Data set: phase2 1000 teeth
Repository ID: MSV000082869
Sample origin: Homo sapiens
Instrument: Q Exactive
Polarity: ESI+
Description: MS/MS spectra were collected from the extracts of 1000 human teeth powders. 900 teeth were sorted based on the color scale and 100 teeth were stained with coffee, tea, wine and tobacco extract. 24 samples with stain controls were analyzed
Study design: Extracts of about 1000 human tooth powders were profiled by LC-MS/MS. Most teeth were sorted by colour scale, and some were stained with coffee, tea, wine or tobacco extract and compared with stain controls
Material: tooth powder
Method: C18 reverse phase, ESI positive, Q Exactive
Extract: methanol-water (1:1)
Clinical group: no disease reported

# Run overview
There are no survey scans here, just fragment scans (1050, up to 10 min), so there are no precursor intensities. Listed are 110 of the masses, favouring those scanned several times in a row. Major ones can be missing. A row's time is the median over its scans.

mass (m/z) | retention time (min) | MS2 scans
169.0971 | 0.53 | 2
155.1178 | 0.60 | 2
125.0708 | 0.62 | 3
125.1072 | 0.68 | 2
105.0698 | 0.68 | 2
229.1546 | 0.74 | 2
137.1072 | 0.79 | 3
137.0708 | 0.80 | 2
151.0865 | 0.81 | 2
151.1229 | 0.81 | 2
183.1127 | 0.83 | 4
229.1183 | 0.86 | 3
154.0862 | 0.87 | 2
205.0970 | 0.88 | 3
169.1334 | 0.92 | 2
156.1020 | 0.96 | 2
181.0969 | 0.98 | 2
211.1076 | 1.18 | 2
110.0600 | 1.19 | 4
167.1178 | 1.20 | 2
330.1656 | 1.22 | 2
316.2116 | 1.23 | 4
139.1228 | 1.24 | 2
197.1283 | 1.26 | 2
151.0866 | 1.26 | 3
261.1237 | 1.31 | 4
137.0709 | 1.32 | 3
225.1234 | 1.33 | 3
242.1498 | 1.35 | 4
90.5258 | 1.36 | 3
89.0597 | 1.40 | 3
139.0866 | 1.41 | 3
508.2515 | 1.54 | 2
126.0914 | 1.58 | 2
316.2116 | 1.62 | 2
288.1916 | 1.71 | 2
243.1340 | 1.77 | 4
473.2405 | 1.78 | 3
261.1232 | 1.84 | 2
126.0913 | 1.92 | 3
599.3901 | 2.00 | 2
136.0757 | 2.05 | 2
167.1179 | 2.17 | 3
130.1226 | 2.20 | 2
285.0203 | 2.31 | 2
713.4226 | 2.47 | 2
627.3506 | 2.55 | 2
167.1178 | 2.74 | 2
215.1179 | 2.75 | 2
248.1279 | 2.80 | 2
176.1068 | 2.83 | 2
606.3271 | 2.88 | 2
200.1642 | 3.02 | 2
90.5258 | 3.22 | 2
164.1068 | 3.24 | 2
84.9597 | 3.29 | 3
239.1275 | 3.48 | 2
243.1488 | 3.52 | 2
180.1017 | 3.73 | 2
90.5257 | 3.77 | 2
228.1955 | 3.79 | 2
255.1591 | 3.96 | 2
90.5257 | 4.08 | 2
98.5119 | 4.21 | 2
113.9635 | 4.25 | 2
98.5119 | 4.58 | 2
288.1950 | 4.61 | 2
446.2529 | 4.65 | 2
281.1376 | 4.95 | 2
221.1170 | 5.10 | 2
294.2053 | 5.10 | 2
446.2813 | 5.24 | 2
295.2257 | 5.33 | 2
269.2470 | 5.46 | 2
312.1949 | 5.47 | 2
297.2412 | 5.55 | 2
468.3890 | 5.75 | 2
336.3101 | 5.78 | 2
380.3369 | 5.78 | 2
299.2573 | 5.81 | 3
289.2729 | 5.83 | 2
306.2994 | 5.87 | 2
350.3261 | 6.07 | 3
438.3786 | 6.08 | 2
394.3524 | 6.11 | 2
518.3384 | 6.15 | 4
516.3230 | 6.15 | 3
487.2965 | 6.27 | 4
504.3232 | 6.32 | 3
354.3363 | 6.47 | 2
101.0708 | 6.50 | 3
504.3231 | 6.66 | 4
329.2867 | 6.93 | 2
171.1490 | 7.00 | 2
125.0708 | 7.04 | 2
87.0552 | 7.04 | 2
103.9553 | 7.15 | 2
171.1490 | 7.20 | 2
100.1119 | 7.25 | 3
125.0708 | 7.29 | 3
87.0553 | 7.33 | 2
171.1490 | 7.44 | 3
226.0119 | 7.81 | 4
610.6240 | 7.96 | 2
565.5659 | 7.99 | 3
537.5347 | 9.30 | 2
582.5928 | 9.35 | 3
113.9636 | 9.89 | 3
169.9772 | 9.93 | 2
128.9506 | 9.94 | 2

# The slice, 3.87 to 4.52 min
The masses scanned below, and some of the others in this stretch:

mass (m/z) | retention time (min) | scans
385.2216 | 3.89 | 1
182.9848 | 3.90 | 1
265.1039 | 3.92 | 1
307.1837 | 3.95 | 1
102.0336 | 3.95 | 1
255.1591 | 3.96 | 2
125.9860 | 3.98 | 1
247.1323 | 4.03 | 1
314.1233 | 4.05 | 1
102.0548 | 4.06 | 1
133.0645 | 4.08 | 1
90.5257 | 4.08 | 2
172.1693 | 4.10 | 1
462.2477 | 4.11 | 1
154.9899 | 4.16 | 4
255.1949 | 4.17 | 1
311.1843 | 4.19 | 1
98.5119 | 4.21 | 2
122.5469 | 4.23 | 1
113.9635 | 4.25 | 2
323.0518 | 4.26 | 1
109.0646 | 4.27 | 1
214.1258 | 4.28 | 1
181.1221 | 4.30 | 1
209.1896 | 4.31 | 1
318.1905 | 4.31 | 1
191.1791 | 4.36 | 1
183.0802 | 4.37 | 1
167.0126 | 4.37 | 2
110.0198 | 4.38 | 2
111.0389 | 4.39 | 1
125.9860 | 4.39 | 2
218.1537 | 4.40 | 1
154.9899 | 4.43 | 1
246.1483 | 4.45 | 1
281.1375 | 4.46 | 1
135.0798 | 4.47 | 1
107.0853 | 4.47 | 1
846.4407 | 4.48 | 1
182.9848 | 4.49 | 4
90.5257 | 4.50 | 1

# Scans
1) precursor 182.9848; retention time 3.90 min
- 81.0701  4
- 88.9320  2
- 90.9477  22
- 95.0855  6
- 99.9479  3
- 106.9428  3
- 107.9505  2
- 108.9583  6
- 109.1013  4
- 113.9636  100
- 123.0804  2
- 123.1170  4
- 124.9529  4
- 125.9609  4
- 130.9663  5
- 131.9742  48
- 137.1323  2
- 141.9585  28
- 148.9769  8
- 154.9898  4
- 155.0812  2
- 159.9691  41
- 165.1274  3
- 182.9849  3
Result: Likely inorganic or metal-containing ion.

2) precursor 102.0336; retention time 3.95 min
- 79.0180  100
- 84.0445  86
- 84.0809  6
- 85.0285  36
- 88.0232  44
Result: Tentative composition C7H4N+. This ion alone may not settle the call. Some main peaks are unassigned, so the spectrum may be mixed.

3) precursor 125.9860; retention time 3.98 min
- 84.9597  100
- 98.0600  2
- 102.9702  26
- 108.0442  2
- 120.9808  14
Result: Likely calcium adduct ion: CaC3H4NO2+.

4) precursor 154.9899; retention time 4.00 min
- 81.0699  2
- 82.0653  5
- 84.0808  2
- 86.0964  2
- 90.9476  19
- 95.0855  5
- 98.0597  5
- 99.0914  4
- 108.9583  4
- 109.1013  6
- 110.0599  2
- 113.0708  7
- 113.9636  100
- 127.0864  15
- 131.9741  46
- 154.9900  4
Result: Likely inorganic or metal-containing ion.

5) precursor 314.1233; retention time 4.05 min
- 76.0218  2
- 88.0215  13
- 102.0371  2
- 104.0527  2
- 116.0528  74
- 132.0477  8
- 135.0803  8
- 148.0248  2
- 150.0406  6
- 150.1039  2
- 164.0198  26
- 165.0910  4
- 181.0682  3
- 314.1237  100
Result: Candidate ion formulas, none certain: C15H24NO2S2+, score 0.75. If right, neutral C15H23NO2S2, [M+H]+. If C15H24NO2S2+: fragment formulas: 181.0682 C10H13OS+, 165.0910 C10H13O2+, 164.0198 C5H10NOS2+, 150.0406 C5H12NS2+, 135.0803 C9H11O+, 132.0477 C5H10NOS+, 116.0528 C5H10NS+, 88.0215 C3H6NS+. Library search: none.

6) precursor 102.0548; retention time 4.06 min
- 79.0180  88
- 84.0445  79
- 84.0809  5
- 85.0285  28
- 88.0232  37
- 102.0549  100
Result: Likely formula C4H7NO2 ([M+H]+, ion C4H8NO2+).

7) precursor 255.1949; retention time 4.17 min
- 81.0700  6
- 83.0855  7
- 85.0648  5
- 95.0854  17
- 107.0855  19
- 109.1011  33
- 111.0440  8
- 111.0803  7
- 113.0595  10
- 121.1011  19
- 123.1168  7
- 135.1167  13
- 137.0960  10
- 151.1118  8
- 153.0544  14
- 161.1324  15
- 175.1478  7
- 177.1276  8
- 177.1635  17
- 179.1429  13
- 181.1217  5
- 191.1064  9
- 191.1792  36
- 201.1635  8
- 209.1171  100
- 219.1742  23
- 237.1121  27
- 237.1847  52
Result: Composition C15H27O3+; not identified further.
Peak formulas, by exact mass:
237.1847 C15H25O2+ loss of H2O
219.1742 C15H23O+ loss of 2 H2O
201.1635 C15H21+ loss of 3 H2O
191.1792 C14H23+ loss of CH2O2 + H2O
181.1217 C11H17O2+ loss of C4H10O
179.1429 C12H19O+ loss of C3H8O2
177.1635 C13H21+ loss of C2H6O3
177.1276 C12H17O+
175.1478 C13H19+
161.1324 C12H17+
151.1118 C10H15O+
137.0960 C9H13O+
135.1167 C10H15+
123.1168 C9H15+
121.1011 C9H13+
113.0595 C6H9O2+
111.0803 C7H11O+
111.0440 C6H7O2+
109.1011 C8H13+
107.0855 C8H11+
95.0854 C7H11+
85.0648 C5H9O+
83.0855 C6H11+
81.0700 C6H9+

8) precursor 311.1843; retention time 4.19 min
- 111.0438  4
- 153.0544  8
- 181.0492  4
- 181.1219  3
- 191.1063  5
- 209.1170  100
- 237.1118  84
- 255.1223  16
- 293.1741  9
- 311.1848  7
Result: Likely formula C17H26O5 ([M+H]+, ion C17H27O5+).
Peak formulas, by exact mass:
311.1848 C17H27O5+ precursor
293.1741 C17H25O4+ loss of H2O
255.1223 C13H19O5+ loss of C4H8
237.1118 C13H17O4+ loss of C4H10O
209.1170 C12H17O3+
191.1063 C12H15O2+
181.0492 C9H9O4+
153.0544 C8H9O3+

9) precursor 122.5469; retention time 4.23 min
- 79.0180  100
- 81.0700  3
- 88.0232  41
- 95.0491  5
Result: Formula: undetermined. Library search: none.

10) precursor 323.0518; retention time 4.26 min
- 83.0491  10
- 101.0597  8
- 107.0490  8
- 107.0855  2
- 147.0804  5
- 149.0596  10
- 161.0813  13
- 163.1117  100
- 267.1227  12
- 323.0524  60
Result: Candidate ion formulas, none certain: C11H16O9P+, score 0.68; C14H15N2O3S2+, score 0.23. If right, neutral C11H15O9P, [M+H]+. If C11H16O9P+: assigned ions: 161.0813 C7H13O4+, 149.0596 C9H9O2+, 147.0804 C10H11O+, 107.0490 C7H7O+, 101.0597 C5H9O2+, 83.0491 C5H7O+. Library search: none.

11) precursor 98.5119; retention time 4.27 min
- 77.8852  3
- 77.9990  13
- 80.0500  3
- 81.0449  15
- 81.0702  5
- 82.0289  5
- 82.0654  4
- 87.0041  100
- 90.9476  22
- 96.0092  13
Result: Formula: undetermined. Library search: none.

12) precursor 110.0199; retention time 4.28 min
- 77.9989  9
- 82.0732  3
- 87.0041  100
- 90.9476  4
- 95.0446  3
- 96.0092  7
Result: Likely inorganic or metal-containing ion. A better scan would help confirm this.

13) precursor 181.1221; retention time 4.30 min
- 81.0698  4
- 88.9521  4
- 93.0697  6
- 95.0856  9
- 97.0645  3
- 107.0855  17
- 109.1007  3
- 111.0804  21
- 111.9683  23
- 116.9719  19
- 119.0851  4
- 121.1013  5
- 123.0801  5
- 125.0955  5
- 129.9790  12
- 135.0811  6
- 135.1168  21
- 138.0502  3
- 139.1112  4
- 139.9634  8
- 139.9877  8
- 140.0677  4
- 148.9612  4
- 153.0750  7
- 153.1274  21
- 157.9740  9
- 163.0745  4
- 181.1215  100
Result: Likely formula C11H16O2 ([M+H]+, ion C11H17O2+).
Peak formulas, by exact mass:
181.1215 C11H17O2+ precursor
153.1274 C10H17O+ loss of CO
139.1112 C9H15O+ loss of C2H2O
135.1168 C10H15+ loss of CH2O2
135.0811 C9H11O+ loss of C2H6O
125.0955 C8H13O+ loss of C3H4O
123.0801 C8H11O+ loss of C3H6O
121.1013 C9H13+ loss of C2H4O2
119.0851 C9H11+ loss of C2H6O2
111.0804 C7H11O+ loss of C4H6O
109.1007 C8H13+ loss of C3H4O2
107.0855 C8H11+ loss of C3H6O2
97.0645 C6H9O+ loss of C5H8O
95.0856 C7H11+ loss of C4H6O2
93.0697 C7H9+ loss of C4H8O2
81.0698 C6H9+

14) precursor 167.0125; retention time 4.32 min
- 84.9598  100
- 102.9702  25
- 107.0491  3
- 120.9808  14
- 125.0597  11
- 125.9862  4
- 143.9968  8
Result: Likely inorganic or metal-containing ion.

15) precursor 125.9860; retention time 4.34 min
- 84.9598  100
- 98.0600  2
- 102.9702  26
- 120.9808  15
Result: Likely calcium adduct ion: CaC3H4NO2+.

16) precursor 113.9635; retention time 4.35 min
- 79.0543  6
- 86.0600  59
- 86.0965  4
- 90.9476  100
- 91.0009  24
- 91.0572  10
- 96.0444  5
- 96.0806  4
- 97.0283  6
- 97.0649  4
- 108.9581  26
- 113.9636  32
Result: Formula: undetermined. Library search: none.

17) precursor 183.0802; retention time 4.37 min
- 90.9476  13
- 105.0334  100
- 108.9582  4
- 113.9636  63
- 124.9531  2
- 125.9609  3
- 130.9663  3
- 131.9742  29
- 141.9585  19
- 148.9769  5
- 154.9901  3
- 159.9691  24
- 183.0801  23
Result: [M+H]+ of C13H10O, probably Benzophenone, O=C(c1ccccc1)c1ccccc1. Some main peaks are unassigned, so the spectrum may be mixed.

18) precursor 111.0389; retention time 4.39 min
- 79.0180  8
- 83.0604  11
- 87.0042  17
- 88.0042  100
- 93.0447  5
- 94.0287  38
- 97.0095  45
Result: Formula: undetermined. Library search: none.

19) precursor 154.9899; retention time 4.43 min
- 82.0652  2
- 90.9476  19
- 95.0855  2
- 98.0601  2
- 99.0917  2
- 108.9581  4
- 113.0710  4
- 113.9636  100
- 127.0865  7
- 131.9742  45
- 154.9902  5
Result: Likely inorganic or metal-containing ion.

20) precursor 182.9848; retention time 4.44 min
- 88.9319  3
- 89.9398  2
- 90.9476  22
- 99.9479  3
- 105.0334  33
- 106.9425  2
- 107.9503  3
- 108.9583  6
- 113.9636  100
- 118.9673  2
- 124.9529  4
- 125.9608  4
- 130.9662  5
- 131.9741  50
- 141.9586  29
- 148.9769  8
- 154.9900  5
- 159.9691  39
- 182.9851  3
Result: Likely inorganic or metal-containing ion.

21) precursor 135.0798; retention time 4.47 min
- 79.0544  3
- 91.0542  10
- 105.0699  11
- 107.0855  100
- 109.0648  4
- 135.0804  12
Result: Likely formula C9H10O ([M+H]+, ion C9H11O+).
Structure candidates for C9H10O [M+H]+, most likely first:
3,4-Dimethylbenzaldehyde, Cc1ccc(C=O)cc1C (15%)
2,4-Dimethylbenzaldehyde, Cc1ccc(C=O)c(C)c1 (7%)
3,5-Dimethylbenzaldehyde, Cc1cc(C)cc(C=O)c1 (4%)
other (74%)
Peak formulas, by exact mass:
135.0804 C9H11O+ precursor
109.0648 C7H9O+ loss of C2H2
107.0855 C8H11+ loss of CO
105.0699 C8H9+ loss of CH2O
91.0542 C7H7+ loss of C2H4O

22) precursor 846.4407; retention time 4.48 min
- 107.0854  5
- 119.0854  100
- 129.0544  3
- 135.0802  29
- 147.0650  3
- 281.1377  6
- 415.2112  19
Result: Tentatively Dimethyldibenzylidene sorbitol, Cc1ccc(C2OC3COC(c4ccc(C)c(C)c4)OC3C(C(O)CO)O2)cc1C or a related isomer (C24H30O6, [2M+NH4]+). This ion alone may not settle the call.
Peak formulas, by exact mass:
415.2112 C24H31O6+
281.1377 C15H21O5+
135.0802 C9H11O+
119.0854 C9H11+
107.0854 C8H11+

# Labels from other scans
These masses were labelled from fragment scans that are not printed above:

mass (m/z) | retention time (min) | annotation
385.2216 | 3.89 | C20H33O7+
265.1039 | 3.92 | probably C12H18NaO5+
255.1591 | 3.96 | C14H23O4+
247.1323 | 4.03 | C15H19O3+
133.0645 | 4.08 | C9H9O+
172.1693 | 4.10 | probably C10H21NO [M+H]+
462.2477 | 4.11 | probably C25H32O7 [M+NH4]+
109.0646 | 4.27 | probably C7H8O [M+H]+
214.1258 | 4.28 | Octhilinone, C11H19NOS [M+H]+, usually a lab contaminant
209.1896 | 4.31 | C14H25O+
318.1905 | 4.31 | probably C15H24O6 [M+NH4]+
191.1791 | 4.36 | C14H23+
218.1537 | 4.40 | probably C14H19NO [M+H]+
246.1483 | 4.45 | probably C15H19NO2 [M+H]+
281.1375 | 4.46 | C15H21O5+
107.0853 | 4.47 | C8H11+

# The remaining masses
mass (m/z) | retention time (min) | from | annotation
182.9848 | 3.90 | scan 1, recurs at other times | probably an inorganic or metal-containing ion (perhaps background, or a peak's tail)
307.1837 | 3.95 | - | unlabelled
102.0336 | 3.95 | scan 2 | tentatively C7H4N+ (the spectrum may be mixed)
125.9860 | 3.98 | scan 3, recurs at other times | probably a calcium adduct ion (perhaps background, or a peak's tail)
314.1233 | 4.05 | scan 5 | unlabelled
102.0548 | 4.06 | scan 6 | probably C4H7NO2 [M+H]+
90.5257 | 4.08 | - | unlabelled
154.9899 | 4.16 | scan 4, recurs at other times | probably an inorganic or metal-containing ion (perhaps background, or a peak's tail)
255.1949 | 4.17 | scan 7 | C15H27O3+
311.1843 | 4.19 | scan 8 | probably C17H26O5 [M+H]+
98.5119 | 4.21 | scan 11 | unlabelled
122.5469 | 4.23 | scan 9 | unlabelled
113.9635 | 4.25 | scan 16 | unlabelled
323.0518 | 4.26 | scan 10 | unlabelled
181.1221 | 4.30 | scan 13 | probably C11H16O2 [M+H]+
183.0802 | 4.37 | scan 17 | likely Benzophenone, C13H10O [M+H]+ (the spectrum may be mixed), usually a lab contaminant
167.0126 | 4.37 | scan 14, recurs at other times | probably an inorganic or metal-containing ion (perhaps background, or a peak's tail)
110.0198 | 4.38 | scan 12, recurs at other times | probably an inorganic or metal-containing ion (perhaps background, or a peak's tail)
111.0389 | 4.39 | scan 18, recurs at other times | unlabelled (perhaps background, or a peak's tail)
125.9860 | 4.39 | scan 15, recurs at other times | probably a calcium adduct ion (perhaps background, or a peak's tail)
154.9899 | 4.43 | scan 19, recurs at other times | probably an inorganic or metal-containing ion (perhaps background, or a peak's tail)
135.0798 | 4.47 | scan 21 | probably C9H10O [M+H]+
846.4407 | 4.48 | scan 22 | tentatively Dimethyldibenzylidene sorbitol or an isomer, C24H30O6 [2M+NH4]+
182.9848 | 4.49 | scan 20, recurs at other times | probably an inorganic or metal-containing ion (perhaps background, or a peak's tail)
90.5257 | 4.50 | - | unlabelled